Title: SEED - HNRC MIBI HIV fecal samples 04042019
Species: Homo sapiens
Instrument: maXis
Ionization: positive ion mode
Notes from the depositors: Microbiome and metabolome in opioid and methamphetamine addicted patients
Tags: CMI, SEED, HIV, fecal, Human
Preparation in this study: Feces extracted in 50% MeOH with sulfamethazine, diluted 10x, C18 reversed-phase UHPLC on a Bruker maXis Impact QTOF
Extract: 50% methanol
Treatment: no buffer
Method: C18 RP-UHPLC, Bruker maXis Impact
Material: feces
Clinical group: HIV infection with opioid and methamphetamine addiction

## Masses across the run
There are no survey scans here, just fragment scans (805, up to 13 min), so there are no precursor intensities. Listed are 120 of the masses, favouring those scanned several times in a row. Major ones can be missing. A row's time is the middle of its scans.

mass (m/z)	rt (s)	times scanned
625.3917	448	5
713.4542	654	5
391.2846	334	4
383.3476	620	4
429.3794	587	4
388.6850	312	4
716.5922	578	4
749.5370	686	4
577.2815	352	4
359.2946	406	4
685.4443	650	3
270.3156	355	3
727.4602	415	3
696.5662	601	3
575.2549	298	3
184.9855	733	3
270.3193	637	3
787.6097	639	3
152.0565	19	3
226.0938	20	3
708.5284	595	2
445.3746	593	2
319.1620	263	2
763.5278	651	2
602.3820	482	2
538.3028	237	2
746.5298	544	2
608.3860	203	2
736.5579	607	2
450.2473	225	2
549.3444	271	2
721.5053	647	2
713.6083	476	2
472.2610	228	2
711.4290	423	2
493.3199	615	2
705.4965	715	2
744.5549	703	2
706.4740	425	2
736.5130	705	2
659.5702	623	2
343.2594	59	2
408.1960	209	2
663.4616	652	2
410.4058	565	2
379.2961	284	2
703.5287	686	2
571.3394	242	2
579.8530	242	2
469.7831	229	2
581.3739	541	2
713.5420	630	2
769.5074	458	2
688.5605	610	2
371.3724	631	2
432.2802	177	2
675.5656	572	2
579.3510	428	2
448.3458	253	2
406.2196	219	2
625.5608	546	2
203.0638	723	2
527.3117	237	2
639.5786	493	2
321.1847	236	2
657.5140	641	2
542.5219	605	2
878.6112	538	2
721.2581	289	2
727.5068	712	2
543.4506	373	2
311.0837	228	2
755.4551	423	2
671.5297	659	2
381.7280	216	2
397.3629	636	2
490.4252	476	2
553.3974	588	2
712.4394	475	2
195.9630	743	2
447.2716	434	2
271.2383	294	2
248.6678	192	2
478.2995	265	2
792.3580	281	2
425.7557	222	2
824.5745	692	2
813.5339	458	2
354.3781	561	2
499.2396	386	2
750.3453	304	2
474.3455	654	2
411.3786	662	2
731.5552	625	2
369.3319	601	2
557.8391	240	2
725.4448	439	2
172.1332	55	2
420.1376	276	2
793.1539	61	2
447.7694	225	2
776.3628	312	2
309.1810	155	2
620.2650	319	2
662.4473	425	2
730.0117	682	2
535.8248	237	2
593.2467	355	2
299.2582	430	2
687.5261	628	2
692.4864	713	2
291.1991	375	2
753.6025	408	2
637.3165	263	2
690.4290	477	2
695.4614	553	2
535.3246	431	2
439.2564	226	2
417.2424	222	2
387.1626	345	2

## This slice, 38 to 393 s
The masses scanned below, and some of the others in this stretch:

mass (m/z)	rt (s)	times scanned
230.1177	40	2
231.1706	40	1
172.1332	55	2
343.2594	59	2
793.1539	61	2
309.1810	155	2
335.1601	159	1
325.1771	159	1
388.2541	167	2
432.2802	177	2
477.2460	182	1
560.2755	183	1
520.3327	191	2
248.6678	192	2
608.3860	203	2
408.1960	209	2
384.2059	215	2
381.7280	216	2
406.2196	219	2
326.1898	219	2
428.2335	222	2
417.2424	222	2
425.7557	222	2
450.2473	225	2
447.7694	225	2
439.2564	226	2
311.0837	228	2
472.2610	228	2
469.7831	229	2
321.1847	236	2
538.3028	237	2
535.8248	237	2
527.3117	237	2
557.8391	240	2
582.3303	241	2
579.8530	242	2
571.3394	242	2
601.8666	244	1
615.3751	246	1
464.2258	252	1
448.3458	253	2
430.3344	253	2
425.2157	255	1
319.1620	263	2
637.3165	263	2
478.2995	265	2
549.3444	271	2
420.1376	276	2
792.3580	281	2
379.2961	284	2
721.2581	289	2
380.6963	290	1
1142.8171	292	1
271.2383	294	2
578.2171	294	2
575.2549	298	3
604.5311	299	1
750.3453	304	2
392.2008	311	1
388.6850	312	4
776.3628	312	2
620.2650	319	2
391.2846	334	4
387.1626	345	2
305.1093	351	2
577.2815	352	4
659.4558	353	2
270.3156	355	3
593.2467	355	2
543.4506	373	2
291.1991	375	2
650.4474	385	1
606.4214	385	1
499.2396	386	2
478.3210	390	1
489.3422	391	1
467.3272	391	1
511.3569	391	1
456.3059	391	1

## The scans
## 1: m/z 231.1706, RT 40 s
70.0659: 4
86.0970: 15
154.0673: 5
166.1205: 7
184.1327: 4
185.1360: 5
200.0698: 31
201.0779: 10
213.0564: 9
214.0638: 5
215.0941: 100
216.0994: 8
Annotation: Composition C11H23N2O3+; not identified further. This scan alone may not settle the call. Some main peaks are unassigned, so the spectrum may be mixed.

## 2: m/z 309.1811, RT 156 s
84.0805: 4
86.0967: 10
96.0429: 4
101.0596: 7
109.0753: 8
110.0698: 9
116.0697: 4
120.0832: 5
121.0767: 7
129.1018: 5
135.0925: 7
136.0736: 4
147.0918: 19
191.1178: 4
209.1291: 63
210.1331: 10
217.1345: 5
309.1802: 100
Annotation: Ion formula probably C16H25N2O4+. Confidence 0.64.
Peak assignments: 84.0805: C5H10N+ | 86.0967: C5H12N+ | 101.0596: C5H9O2+ | 109.0753: C6H9N2+ | 116.0697: C5H10NO2+ | 121.0767: C7H9N2+ | 129.1018: C6H13N2O+ | 147.0918: C9H11N2+ | 191.1178: C11H15N2O+ | 209.1291: C11H17N2O2+ | 309.1802: C16H25N2O4+ (precursor)

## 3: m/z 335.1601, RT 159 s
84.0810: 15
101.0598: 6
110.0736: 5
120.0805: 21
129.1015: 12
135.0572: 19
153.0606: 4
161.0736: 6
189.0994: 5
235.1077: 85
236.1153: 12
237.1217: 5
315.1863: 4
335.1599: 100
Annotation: C17H23N2O5+; most likely C17H22N2O5 as [M+H]+. No structure assigned. This scan alone may not settle the call. Confidence 0.77.
Peak assignments: 84.0810: C5H10N+ | 101.0598: C5H9O2+ | 120.0805: C8H10N+ | 129.1015: C6H13N2O+ | 235.1077: C12H15N2O3+ | 236.1153: C12H16N2O3+• | 335.1599: C17H23N2O5+ (precursor)

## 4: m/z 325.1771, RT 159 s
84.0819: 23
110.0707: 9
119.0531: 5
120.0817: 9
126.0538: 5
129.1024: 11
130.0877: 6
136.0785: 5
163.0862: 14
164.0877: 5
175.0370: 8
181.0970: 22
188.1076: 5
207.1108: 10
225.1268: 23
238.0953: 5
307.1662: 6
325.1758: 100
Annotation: Ion formula probably C16H25N2O5+. This scan alone may not settle the call.

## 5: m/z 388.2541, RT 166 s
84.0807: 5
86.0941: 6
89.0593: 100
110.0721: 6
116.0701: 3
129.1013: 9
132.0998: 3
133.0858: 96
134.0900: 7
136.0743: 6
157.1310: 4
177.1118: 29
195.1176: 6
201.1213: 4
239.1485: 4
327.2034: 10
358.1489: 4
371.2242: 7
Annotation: Likely Octaethylene glycol, OCCOCCOCCOCCOCCOCCOCCOCCO (C16H34O9, [M+NH4]+). Confidence 0.88. Class: Organooxygen compounds.
Structure candidates for C16H34O9 [M+NH4]+, most likely first: Octaethylene glycol, OCCOCCOCCOCCOCCOCCOCCOCCO (0.88) | something else (0.12)
Peak assignments: 89.0593: C4H9O2+ | 133.0858: C6H13O3+ | 177.1118: C8H17O4+ | 195.1176: C15H15+

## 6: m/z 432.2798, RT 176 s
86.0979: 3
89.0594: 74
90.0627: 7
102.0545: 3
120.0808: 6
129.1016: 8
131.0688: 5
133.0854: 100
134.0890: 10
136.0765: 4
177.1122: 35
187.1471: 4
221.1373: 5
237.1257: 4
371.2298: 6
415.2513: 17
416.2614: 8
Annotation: Likely Nonaethylene glycol, OCCOCCOCCOCCOCCOCCOCCOCCOCCO (C18H38O10, [M+NH4]+). Confidence 0.85. Class: Organooxygen compounds.
Structure candidates for C18H38O10 [M+NH4]+, most likely first: Nonaethylene glycol, OCCOCCOCCOCCOCCOCCOCCOCCOCCO (0.85) | something else (0.15)
Peak assignments: 89.0594: C4H9O2+ | 133.0854: C6H13O3+ | 177.1122: C8H17O4+ | 221.1373: C10H21O5+

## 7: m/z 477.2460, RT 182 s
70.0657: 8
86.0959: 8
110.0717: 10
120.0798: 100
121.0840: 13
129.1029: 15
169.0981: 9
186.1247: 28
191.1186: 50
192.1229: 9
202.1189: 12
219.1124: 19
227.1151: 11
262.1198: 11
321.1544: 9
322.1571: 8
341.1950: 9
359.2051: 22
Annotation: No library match. Formula: undetermined. By mass alone: 86.0959 C5H12N+, 70.0657 C4H8N+.

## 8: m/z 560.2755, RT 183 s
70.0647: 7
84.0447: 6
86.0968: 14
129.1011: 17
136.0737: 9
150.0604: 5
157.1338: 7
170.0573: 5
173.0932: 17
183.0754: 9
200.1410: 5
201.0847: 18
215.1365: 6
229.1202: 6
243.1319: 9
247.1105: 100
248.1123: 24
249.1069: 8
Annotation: C24H42N5O8S+; most likely C24H41N5O8S as [M+H]+. No structure assigned. Confidence 0.85. Class: Polypeptides. This scan alone may not settle the call.
Structure candidates for C24H41N5O8S [M+H]+, most likely first: CCC(C)C(NC(=O)C(C)NC(=O)C(N)CCC(=O)O)C(=O)N1CCCC1C(=O)NC(CCSC)C(=O)O (0.14) | CSCCC(NC(=O)C1CCCN1C(=O)C(CC(C)C)NC(=O)C(CCC(=O)O)NC(=O)C(C)N)C(=O)O (in silico) (0.04) | something else (0.82)
Peak assignments: 70.0647: C4H8N+ | 84.0447: C4H6NO+ | 86.0968: C5H12N+ | 157.1338: C8H17N2O+ | 183.0754: C8H11N2O3+ | 201.0847: C6H11N5O3+• | 249.1069: C9H17N2O6+

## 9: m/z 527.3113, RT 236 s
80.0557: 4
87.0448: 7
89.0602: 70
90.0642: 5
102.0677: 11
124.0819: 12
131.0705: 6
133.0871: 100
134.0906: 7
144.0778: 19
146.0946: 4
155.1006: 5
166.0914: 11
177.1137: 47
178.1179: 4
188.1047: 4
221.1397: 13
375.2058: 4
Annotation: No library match. Formula: undetermined. By mass alone: 131.0705 C6H11O3+, 89.0602 C4H9O2+.

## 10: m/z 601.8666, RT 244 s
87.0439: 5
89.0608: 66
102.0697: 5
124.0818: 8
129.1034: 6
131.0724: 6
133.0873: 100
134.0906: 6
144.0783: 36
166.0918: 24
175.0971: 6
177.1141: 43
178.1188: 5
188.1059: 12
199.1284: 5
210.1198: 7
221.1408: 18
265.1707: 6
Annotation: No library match. Formula: undetermined. By mass alone: 87.0439 C4H7O2+.

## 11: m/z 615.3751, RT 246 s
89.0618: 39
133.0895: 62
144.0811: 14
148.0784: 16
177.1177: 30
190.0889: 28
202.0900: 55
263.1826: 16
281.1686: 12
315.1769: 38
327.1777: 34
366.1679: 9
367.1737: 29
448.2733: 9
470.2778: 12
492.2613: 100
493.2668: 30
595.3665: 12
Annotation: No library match. Formula: undetermined. Precursor loses HF to 595.3665. By mass alone: 144.0811 C10H10N+.

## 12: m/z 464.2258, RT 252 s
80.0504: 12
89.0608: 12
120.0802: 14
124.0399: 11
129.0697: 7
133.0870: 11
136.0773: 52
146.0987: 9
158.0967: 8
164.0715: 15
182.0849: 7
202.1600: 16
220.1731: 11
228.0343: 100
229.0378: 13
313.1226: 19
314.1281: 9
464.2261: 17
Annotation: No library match. Formula: undetermined. By mass alone: 158.0967 C11H12N+, 129.0697 C10H9+, 120.0802 C8H10N+.

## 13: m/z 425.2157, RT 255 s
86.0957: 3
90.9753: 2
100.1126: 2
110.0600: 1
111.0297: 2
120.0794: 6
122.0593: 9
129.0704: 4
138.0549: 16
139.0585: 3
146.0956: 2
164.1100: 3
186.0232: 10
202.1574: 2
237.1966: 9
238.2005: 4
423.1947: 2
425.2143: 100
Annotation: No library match. Formula: undetermined. By mass alone: 146.0956 C10H12N+, 138.0549 C7H8NO2+, 129.0704 C10H9+, 110.0600 C6H8NO+, 100.1126 C6H14N+, 86.0957 C5H12N+.

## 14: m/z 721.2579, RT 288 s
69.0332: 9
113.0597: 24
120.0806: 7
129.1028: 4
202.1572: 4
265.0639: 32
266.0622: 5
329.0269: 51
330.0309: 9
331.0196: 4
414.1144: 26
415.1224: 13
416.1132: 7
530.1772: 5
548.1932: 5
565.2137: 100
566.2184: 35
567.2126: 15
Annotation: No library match. Formula: undetermined. By mass alone: 120.0806 C8H10N+, 113.0597 C6H9O2+, 69.0332 C4H5O+.

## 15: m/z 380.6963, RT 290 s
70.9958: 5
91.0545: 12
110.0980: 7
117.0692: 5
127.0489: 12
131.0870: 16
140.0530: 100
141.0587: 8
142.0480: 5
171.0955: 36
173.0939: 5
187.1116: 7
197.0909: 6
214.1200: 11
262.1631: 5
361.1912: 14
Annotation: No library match. Formula: undetermined. By mass alone: 117.0692 C9H9+, 91.0545 C7H7+.

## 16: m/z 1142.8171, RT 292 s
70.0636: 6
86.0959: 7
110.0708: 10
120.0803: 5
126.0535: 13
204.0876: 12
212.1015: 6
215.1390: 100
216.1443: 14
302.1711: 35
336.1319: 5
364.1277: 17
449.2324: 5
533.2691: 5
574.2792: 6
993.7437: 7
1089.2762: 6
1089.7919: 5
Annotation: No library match. Formula: undetermined. By mass alone: 110.0708 C5H8N3+, 86.0959 C5H12N+.

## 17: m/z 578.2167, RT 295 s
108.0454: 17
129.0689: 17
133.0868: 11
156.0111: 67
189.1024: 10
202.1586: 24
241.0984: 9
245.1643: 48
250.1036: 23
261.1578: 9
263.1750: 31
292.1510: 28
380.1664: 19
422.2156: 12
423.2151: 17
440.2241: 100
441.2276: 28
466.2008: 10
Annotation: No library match. Formula: undetermined.

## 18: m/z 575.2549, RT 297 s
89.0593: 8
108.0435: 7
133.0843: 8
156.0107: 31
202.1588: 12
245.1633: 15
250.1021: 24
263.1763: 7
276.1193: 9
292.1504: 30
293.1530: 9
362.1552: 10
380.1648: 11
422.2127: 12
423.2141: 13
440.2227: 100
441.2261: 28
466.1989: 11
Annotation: [M+H]+ of C33H35FN2O6; best candidate, uncertain: para-Hydroxyatorvastatin, CC(C)c1c(C(=O)Nc2ccc(O)cc2)c(-c2ccccc2)c(-c2ccc(F)cc2)n1CCC(O)CC(O)CC(=O)O. Confidence 0.53. Class: Pyrroles.
Structure candidates for C33H35FN2O6 [M+H]+, most likely first: para-Hydroxyatorvastatin, CC(C)c1c(C(=O)Nc2ccc(O)cc2)c(-c2ccccc2)c(-c2ccc(F)cc2)n1CCC(O)CC(O)CC(=O)O (0.53) | ortho-Hydroxyatorvastatin, CC(C)c1c(C(=O)Nc2ccccc2O)c(-c2ccccc2)c(-c2ccc(F)cc2)n1CCC(O)CC(O)CC(=O)O (0.12) | something else (0.35)
Peak assignments: 108.0435: C6H6NO+ | 202.1588: C14H20N+ | 250.1021: C17H13FN+ | 263.1763: C12H24FN2O3+ | 276.1193: C19H15FN+ | 292.1504: C20H19FN+ | 362.1552: C23H21FNO2+ | 466.1989: C30H28NO4+

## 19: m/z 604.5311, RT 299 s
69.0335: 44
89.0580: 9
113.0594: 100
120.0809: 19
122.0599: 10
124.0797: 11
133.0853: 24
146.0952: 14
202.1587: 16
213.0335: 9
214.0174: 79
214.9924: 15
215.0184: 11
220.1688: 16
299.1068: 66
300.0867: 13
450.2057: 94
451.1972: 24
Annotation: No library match. Formula: undetermined. By mass alone: 122.0599 C7H8NO+, 120.0809 C8H10N+, 113.0594 C6H9O2+, 69.0335 C4H5O+.

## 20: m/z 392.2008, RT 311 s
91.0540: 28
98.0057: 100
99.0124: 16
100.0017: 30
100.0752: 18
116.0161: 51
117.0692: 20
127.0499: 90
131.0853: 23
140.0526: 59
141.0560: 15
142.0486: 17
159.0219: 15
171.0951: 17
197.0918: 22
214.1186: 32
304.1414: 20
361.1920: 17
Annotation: [M+H]+ of C20H29N3O3S; best candidate, uncertain: CC(C)CN(CC(O)C(N)Cc1ccccc1)S(=O)(=O)c1ccc(N)cc1. Confidence 0.65. Class: Benzene and substituted derivatives. This scan alone may not settle the call.
Structure candidates for C20H29N3O3S [M+H]+, most likely first: CC(C)CN(CC(O)C(N)Cc1ccccc1)S(=O)(=O)c1ccc(N)cc1 (0.65) | something else (0.35)
Peak assignments: 91.0540: C7H7+ | 98.0057: C4H4NS+ | 100.0752: C5H10NO+ | 116.0161: C4H6NOS+ | 117.0692: C9H9+ | 127.0499: C5H7N2O2+ | 131.0853: C10H11+ | 140.0526: C7H10NS+ | 171.0951: C8H15N2S+ | 197.0918: C9H13N2O3+ | 214.1186: C9H16N3O3+

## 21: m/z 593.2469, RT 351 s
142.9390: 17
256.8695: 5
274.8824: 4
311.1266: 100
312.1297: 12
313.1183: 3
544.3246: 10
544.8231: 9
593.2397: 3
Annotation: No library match. Formula candidates: C30H38N2NaO9+ 0.11.

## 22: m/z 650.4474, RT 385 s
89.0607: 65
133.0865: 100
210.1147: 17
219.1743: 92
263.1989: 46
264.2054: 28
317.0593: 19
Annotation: Ion formula probably C33H64NO11+. Confidence 0.70.
Structure candidates for C33H60O11 [M+NH4]+, most likely first: CCCCCCCc1ccc(OCCOCCOCCOCCOCCOCCOCCOCCOCCOCCO)cc1 (in silico) (0.10) | CC(C)(C)CC(C)(C)c1ccc(OCOCCOCCOCCOCCOCCOCCOCCOCCOCCO)cc1 (in silico) (0.04) | something else (0.86)
Peak assignments: 133.0865: C6H13O3+ | 219.1743: C15H23O+

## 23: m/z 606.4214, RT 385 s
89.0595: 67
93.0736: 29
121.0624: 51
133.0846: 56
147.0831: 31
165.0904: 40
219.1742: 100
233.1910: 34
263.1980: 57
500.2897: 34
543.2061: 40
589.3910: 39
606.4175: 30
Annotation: Composition C31H60NO10+; not identified further. This scan alone may not settle the call.

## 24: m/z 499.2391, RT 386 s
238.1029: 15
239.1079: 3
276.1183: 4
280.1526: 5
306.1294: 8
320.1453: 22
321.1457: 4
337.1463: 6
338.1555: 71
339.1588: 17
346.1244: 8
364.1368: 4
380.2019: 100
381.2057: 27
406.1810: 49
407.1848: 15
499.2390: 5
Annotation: Likely CC(C)c1c(C(=O)Nc2ccccc2)c(-c2ccccc2)c(-c2ccc(F)cc2)n1CCCCC(=O)O (C31H31FN2O3, [M+H]+). Confidence 0.74. Class: Pyrroles.
Structure candidates for C31H31FN2O3 [M+H]+, most likely first: CC(C)c1c(C(=O)Nc2ccccc2)c(-c2ccccc2)c(-c2ccc(F)cc2)n1CCCCC(=O)O (0.74) | something else (0.26)
Peak assignments: 238.1029: C16H13FN+ | 276.1183: C19H15FN+ | 306.1294: C20H17FNO+ | 320.1453: C21H19FNO+ | 338.1555: C21H21FNO2+ | 346.1244: C22H17FNO2+ | 499.2390: C31H32FN2O3+ (precursor)

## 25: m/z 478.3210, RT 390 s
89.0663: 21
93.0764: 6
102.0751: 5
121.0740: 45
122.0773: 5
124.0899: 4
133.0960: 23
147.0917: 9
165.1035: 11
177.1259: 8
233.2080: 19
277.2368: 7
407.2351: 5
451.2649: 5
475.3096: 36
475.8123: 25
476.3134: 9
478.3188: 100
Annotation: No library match. Formula: undetermined. By mass alone: 147.0917 C9H11N2+.

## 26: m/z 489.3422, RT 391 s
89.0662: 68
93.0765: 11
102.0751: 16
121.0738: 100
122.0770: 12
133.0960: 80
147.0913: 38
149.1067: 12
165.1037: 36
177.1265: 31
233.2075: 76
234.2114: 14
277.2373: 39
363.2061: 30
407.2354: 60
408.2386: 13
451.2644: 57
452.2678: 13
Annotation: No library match. Formula: undetermined. By mass alone: 149.1067 C9H13N2+, 147.0913 C9H11N2+.

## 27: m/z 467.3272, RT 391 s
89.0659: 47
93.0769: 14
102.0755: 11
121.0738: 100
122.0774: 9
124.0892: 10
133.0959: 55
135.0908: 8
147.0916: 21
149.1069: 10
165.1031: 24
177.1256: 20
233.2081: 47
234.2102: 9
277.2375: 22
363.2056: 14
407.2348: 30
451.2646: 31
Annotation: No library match. Formula: undetermined. By mass alone: 149.1069 C9H13N2+, 147.0916 C9H11N2+.

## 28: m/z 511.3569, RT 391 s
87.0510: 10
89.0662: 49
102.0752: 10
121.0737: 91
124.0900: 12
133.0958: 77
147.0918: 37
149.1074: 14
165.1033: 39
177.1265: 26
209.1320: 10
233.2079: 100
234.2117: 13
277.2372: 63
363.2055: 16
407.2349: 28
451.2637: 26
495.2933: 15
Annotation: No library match. Formula: undetermined. By mass alone: 149.1074 C9H13N2+, 147.0918 C9H11N2+.

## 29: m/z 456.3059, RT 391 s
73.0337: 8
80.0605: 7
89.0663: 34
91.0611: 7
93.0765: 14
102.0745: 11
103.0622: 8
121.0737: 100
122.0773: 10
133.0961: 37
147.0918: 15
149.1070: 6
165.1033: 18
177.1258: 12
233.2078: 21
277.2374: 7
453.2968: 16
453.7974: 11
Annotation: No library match. Formula: undetermined. By mass alone: 149.1070 C9H13N2+, 147.0918 C9H11N2+.

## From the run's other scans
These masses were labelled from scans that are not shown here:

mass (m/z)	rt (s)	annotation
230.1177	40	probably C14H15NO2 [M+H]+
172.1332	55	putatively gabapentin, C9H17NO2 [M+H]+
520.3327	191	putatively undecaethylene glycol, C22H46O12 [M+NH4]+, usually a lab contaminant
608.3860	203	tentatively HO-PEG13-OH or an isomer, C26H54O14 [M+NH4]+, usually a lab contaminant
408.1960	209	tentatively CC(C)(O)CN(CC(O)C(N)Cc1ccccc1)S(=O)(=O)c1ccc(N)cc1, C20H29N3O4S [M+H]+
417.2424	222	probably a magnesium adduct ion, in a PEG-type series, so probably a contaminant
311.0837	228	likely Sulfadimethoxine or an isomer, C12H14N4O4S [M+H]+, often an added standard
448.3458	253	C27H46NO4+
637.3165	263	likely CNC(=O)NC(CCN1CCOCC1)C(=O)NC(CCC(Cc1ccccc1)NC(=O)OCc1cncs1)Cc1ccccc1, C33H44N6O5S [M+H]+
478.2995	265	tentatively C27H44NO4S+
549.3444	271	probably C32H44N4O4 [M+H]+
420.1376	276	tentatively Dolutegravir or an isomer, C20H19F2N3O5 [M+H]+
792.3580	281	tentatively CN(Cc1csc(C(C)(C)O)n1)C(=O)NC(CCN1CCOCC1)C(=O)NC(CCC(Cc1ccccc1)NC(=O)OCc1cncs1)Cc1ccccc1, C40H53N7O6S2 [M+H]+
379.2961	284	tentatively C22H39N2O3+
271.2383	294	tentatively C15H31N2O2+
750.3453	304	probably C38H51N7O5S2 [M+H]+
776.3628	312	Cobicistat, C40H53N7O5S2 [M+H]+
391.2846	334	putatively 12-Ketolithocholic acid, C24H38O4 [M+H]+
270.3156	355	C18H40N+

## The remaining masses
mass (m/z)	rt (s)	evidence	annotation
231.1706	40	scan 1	probably C11H23N2O3+ (the spectrum may be mixed)
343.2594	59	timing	probably [2M+H]+ of the molecule that gives 172.1332 (putatively gabapentin)
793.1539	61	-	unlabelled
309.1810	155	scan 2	tentatively C16H25N2O4+
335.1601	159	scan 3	probably C17H22N2O5 [M+H]+
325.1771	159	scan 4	tentatively C16H25N2O5+
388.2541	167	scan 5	likely Octaethylene glycol, C16H34O9 [M+NH4]+, usually a lab contaminant
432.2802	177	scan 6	likely Nonaethylene glycol, C18H38O10 [M+NH4]+, usually a lab contaminant
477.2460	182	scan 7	unlabelled
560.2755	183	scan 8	probably C24H41N5O8S [M+H]+
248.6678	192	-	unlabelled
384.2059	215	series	likely an ethoxylated polymer, one of a series 44.026 Da apart in neutral mass
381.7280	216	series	likely an ethoxylated polymer, one of a series 44.026 Da apart in neutral mass
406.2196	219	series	likely an ethoxylated polymer, one of a series 44.026 Da apart in neutral mass
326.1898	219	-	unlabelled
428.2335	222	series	likely an ethoxylated polymer, one of a series 44.026 Da apart in neutral mass
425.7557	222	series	likely an ethoxylated polymer, one of a series 44.026 Da apart in neutral mass
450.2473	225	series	likely an ethoxylated polymer, one of a series 44.026 Da apart in neutral mass
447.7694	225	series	likely an ethoxylated polymer, one of a series 44.026 Da apart in neutral mass
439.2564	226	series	likely an ethoxylated polymer, one of a series 44.026 Da apart in neutral mass
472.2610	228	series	likely an ethoxylated polymer, one of a series 44.026 Da apart in neutral mass
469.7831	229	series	likely an ethoxylated polymer, one of a series 44.026 Da apart in neutral mass
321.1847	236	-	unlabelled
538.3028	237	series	likely an ethoxylated polymer, one of a series 44.026 Da apart in neutral mass
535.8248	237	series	likely an ethoxylated polymer, one of a series 44.026 Da apart in neutral mass
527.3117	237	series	likely an ethoxylated polymer, one of a series 44.026 Da apart in neutral mass
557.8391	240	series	likely an ethoxylated polymer, one of a series 44.026 Da apart in neutral mass
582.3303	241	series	likely an ethoxylated polymer, one of a series 44.026 Da apart in neutral mass
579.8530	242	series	likely an ethoxylated polymer, one of a series 44.026 Da apart in neutral mass
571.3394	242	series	likely an ethoxylated polymer, one of a series 44.026 Da apart in neutral mass
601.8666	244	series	likely an ethoxylated polymer, one of a series 44.026 Da apart in neutral mass
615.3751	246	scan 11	unlabelled
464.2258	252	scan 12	unlabelled
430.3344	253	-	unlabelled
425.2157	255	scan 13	unlabelled
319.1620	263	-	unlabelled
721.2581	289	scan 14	unlabelled
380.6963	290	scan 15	unlabelled
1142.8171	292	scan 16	unlabelled
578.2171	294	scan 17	unlabelled
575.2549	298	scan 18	tentatively para-Hydroxyatorvastatin, C33H35FN2O6 [M+H]+
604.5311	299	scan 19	unlabelled
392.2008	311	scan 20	tentatively CC(C)CN(CC(O)C(N)Cc1ccccc1)S(=O)(=O)c1ccc(N)cc1, C20H29N3O3S [M+H]+
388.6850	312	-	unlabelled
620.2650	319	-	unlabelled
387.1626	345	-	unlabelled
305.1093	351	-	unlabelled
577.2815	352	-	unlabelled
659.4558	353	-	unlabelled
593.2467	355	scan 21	unlabelled
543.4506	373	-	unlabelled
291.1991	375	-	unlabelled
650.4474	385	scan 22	tentatively C33H64NO11+
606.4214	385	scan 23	probably C31H60NO10+
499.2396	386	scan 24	likely CC(C)c1c(C(=O)Nc2ccccc2)c(-c2ccccc2)c(-c2ccc(F)cc2)n1CCCCC(=O)O, C31H31FN2O3 [M+H]+
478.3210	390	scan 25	unlabelled
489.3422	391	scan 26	unlabelled
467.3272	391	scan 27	unlabelled
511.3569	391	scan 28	unlabelled
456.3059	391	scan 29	unlabelled

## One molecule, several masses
- At 55 s, 2 masses probably come from one molecule, putatively gabapentin (C9H17NO2): 172.1332 [M+H]+ and 343.2594 [2M+H]+.